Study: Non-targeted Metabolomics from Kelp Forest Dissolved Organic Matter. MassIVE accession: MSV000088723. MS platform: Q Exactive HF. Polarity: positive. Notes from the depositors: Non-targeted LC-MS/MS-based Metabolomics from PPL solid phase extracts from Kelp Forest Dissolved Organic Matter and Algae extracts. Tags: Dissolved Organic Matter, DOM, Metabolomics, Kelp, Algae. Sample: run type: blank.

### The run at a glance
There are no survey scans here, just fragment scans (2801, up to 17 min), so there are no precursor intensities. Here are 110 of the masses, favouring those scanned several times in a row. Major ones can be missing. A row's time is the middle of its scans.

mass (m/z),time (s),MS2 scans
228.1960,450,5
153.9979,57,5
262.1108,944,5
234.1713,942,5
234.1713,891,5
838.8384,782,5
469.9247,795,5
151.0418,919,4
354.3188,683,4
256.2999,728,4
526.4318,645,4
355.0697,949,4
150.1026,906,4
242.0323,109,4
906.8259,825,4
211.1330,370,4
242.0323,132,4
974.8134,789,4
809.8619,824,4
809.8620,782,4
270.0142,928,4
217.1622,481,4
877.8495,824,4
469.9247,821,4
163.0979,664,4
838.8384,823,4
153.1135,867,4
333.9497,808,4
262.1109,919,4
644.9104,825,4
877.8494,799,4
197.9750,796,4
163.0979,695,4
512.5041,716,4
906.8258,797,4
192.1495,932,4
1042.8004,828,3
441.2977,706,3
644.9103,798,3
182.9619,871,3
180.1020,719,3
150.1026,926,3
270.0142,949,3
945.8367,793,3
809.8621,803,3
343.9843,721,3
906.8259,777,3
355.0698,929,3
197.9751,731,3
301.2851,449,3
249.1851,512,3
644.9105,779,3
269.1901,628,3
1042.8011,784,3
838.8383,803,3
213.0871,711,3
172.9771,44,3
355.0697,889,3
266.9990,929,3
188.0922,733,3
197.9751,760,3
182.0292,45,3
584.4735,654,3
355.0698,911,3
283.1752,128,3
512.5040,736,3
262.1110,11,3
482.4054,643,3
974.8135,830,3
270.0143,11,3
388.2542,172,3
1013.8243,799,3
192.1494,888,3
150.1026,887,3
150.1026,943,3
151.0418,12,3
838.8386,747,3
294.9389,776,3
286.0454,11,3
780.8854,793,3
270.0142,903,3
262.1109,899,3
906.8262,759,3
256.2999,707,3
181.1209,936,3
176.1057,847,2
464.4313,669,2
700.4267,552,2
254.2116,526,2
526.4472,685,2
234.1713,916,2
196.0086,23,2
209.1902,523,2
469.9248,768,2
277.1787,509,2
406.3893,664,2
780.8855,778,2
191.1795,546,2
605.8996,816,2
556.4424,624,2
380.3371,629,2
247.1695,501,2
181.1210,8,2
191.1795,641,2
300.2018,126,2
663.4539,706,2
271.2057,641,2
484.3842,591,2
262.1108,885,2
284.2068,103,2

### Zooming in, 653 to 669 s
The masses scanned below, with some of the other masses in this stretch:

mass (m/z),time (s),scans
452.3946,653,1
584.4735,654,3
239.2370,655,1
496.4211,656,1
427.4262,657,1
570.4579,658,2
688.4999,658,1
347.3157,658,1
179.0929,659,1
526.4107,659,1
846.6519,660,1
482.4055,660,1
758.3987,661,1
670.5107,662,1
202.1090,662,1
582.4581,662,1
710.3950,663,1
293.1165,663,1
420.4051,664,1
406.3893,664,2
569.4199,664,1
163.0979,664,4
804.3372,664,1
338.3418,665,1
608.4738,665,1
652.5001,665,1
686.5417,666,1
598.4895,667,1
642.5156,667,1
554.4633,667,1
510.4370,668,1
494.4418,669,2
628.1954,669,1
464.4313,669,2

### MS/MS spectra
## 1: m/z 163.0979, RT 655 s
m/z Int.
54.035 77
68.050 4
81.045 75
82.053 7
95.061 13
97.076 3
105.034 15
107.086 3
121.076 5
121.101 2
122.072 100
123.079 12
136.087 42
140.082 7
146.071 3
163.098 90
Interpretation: The ion is C8H11N4+. Confidence 1.00.
Assigned peaks: 54.035 = C3H4N+ loss of C5H7N3; 68.050 = C4H6N+ loss of C4H5N3; 81.045 = C4H5N2+ loss of C4H6N2; 95.061 = C5H7N2+ loss of C3H4N2; 121.076 = C7H9N2+ loss of CH2N2; 122.072 = C6H8N3+ loss of C2H3N; 123.079 = C6H9N3+•; 136.087 = C7H10N3+ loss of HCN; 163.098 = precursor

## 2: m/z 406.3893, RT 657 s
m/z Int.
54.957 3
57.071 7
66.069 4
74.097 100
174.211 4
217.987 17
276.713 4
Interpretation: By mass alone: 74.097 C4H12N+, 57.071 C4H9+.

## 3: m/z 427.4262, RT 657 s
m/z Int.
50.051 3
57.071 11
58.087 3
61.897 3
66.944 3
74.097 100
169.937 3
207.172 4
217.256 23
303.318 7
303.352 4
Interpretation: By mass alone: 74.097 C4H12N+, 57.071 C4H9+. Candidate ion formulas, none certain: C26H55N2O2+ 0.47.

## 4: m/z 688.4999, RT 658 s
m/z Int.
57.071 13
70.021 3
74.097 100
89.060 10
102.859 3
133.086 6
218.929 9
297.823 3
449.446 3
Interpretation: By mass alone: 133.086 C6H13O3+, 89.060 C4H9O2+, 74.097 C4H12N+. Candidate ion formulas, none certain: C37H70NO10+ 0.59.

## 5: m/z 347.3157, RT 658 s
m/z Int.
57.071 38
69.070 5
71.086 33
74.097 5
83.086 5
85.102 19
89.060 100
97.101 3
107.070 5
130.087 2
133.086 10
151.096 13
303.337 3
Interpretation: Likely 2-[2-(2-tetradecoxyethoxy)ethoxy]ethanol, CCCCCCCCCCCCCCOCCOCCOCCO or a close isomer (C20H42O4, [M+H]+). Confidence 0.71.
Assigned peaks: 57.071 = C4H9+; 69.070 = C5H9+; 71.086 = C5H11+; 83.086 = C6H11+; 85.102 = C6H13+; 107.070 = C4H11O3+; 151.096 = C6H15O4+ loss of C14H28

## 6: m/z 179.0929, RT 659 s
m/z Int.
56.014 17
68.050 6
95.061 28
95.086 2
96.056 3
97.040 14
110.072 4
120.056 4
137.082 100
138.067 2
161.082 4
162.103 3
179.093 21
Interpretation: The ion is C8H11N4O+. Confidence 1.00.
Assigned peaks: 56.014 = C2H2NO+ loss of C6H9N3; 68.050 = C4H6N+ loss of C4H5N3O; 95.061 = C5H7N2+ loss of C3H4N2O; 97.040 = C4H5N2O+ loss of C4H6N2; 110.072 = C5H8N3+ loss of C3H3NO; 137.082 = C6H9N4+ loss of C2H2O; 179.093 = precursor

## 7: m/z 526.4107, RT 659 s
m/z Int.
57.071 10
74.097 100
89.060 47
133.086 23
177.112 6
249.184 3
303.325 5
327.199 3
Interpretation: Candidate ion formulas, none certain: C30H56NO6+ 0.89. Assuming C30H56NO6+: assigned product ions: 74.097 C4H12N+, 57.071 C4H9+.

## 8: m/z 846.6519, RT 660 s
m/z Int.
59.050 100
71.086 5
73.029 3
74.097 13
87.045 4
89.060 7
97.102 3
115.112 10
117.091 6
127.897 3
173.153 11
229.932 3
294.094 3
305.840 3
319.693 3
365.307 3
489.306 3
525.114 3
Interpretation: By mass alone: 117.091 C6H13O2+, 115.112 C7H15O+, 89.060 C4H9O2+.

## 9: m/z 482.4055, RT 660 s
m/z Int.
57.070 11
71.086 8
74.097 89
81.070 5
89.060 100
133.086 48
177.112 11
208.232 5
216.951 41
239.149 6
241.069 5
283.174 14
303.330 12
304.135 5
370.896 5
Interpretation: The ion is C25H56NO7+. Confidence 0.95. Class: Organooxygen compounds.
Assigned peaks: 57.070 = C4H9+; 71.086 = C5H11+; 81.070 = C6H9+; 239.149 = C10H23O6+

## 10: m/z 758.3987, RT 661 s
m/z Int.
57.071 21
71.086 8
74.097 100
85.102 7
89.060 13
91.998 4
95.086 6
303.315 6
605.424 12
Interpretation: By mass alone: 95.086 C7H11+, 89.060 C4H9O2+, 74.097 C4H12N+, 57.071 C4H9+. Candidate ion formulas, none certain: C41H57N3NaO9+ 0.23.

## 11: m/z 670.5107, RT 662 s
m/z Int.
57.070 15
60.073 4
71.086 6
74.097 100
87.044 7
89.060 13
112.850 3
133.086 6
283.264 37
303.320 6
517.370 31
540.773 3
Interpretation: The ion is C34H72NO11+. Confidence 0.91.
Assigned peaks: 57.070 = C4H9+; 71.086 = C5H11+; 87.044 = C4H7O2+; 89.060 = C4H9O2+; 133.086 = C6H13O3+; 283.264 = C18H35O2+

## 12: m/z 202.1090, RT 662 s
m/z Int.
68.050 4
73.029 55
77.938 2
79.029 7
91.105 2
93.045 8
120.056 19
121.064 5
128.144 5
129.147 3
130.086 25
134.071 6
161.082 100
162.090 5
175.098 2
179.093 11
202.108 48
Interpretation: The ion is C10H12N5+. Another ion of the same compound would help confirm this. Confidence 0.98.
Assigned peaks: 68.050 = C4H6N+ loss of C6H6N4; 79.029 = C4H3N2+ loss of C6H9N3; 93.045 = C5H5N2+ loss of C5H7N3; 120.056 = C6H6N3+ loss of C4H6N2; 134.071 = C7H8N3+ loss of C3H4N2; 161.082 = C8H9N4+ loss of C2H3N; 202.108 = precursor

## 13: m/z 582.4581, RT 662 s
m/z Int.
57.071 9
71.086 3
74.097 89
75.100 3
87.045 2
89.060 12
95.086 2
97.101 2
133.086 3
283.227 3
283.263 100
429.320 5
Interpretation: Candidate ion formulas, none certain: C30H64NO9+ 0.90. Assuming C30H64NO9+: fragment formulas: 283.263 C18H35O2+, 89.060 C4H9O2+, 57.071 C4H9+.

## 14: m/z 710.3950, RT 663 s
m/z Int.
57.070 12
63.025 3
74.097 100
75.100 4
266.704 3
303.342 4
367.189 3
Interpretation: By mass alone: 74.097 C4H12N+, 57.070 C4H9+.

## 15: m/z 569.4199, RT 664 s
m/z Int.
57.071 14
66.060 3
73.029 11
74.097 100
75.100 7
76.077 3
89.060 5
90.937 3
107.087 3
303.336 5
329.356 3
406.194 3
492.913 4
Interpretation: By mass alone: 89.060 C4H9O2+, 74.097 C4H12N+, 73.029 C3H5O2+, 57.071 C4H9+.

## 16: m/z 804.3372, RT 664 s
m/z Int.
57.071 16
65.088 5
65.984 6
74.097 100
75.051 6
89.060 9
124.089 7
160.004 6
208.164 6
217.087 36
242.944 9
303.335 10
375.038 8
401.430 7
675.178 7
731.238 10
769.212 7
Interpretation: By mass alone: 89.060 C4H9O2+, 74.097 C4H12N+, 57.071 C4H9+.

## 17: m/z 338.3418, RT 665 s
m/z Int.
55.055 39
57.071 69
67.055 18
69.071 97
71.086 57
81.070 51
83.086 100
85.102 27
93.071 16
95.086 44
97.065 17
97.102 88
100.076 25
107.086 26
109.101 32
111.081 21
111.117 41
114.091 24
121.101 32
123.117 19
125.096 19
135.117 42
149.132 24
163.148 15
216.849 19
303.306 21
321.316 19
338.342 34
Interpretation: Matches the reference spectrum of FA 22:1 amide: C22H43NO, ion [M+H]+. Belongs to fatty acid amide.
Assigned peaks: 55.055 = C4H7+; 57.071 = C4H9+; 67.055 = C5H7+; 69.071 = C5H9+; 71.086 = C5H11+; 81.070 = C6H9+; 83.086 = C6H11+; 85.102 = C6H13+; 93.071 = C7H9+; 95.086 = C7H11+; 97.065 = C6H9O+; 97.102 = C7H13+; 100.076 = C5H10NO+; 107.086 = C8H11+; 109.101 = C8H13+; 111.081 = C7H11O+; 111.117 = C8H15+; 114.091 = C6H12NO+; 121.101 = C9H13+; 123.117 = C9H15+; 125.096 = C8H13O+; 135.117 = C10H15+; 149.132 = C11H17+; 163.148 = C12H19+; 303.306 = C22H39+ loss of H2O + NH3; 321.316 = C22H41O+ loss of NH3; 338.342 = precursor

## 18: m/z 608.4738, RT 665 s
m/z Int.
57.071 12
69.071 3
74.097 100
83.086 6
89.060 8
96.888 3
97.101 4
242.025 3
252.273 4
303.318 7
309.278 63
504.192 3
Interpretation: Tentative composition C32H66NO9+. Another ion of the same compound would help confirm this. Confidence 0.75.
Assigned peaks: 57.071 = C4H9+; 74.097 = C4H12N+; 83.086 = C6H11+

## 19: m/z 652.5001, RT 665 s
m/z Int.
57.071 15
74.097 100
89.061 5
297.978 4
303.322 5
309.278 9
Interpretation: Tentative composition C34H70NO10+. Another ion of the same compound would help confirm this. Confidence 0.86.
Assigned peaks: 57.071 = C4H9+; 74.097 = C4H12N+

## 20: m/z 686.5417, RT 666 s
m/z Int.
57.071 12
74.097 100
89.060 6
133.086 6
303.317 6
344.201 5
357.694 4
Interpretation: Tentative composition C35H76NO11+. Confidence 0.57.
Assigned peaks: 57.071 = C4H9+; 89.060 = C4H9O2+; 133.086 = C6H13O3+

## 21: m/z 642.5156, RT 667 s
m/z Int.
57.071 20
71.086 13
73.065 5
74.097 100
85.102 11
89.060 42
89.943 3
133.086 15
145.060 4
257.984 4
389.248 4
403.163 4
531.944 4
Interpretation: The ion is C33H72NO10+. Confidence 0.99. Class: Organooxygen compounds.
Assigned peaks: 57.071 = C4H9+; 71.086 = C5H11+; 73.065 = C4H9O+; 85.102 = C6H13+; 89.060 = C4H9O2+; 133.086 = C6H13O3+

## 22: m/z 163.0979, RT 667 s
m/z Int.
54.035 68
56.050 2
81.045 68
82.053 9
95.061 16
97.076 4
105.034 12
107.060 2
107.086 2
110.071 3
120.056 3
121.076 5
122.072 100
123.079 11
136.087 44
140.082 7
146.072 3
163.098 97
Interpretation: The ion is C8H11N4+. Confidence 1.00.
Assigned peaks: 54.035 = C3H4N+ loss of C5H7N3; 81.045 = C4H5N2+ loss of C4H6N2; 95.061 = C5H7N2+ loss of C3H4N2; 97.076 = C5H9N2+ loss of C3H2N2; 121.076 = C7H9N2+ loss of CH2N2; 122.072 = C6H8N3+ loss of C2H3N; 123.079 = C6H9N3+•; 136.087 = C7H10N3+ loss of HCN; 163.098 = precursor

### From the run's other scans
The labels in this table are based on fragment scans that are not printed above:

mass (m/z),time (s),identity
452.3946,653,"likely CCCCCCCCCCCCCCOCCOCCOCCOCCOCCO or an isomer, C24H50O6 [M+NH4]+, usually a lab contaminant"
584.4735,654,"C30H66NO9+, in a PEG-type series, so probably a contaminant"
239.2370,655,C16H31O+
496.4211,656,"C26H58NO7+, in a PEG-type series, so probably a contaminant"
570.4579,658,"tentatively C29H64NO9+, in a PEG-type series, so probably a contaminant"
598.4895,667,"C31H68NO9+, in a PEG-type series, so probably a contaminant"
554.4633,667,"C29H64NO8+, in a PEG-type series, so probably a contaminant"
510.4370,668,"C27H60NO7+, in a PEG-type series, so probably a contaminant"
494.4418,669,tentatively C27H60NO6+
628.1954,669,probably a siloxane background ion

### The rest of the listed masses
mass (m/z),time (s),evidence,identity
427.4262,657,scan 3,unassigned
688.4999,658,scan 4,unassigned
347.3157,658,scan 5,"likely 2-[2-(2-tetradecoxyethoxy)ethoxy]ethanol or an isomer, C20H42O4 [M+H]+, usually a lab contaminant"
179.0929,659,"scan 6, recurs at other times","C8H11N4O+ (perhaps background, or a peak's tail)"
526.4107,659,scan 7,unassigned
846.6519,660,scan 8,unassigned
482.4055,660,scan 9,"C25H56NO7+, in a PEG-type series, so probably a contaminant"
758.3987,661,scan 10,unassigned
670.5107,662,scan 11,C34H72NO11+
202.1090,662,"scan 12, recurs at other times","probably C10H12N5+ (perhaps background, or a peak's tail)"
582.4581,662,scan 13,unassigned
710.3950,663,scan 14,unassigned
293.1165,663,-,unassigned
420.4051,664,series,"likely an ethoxylated polymer, in a series with steps of C2H4O"
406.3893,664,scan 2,unassigned
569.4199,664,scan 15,unassigned
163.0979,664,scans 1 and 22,C8H11N4+
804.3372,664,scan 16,unassigned
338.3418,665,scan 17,"putatively FA 22:1 amide, C22H43NO [M+H]+, usually a lab contaminant"
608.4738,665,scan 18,tentatively C32H66NO9+
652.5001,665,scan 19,tentatively C34H70NO10+
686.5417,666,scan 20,"tentatively C35H76NO11+, in a PEG-type series, so probably a contaminant"
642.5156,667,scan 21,"C33H72NO10+, in a PEG-type series, so probably a contaminant"
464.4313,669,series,"likely an ethoxylated polymer, in a series with steps of C2H4O"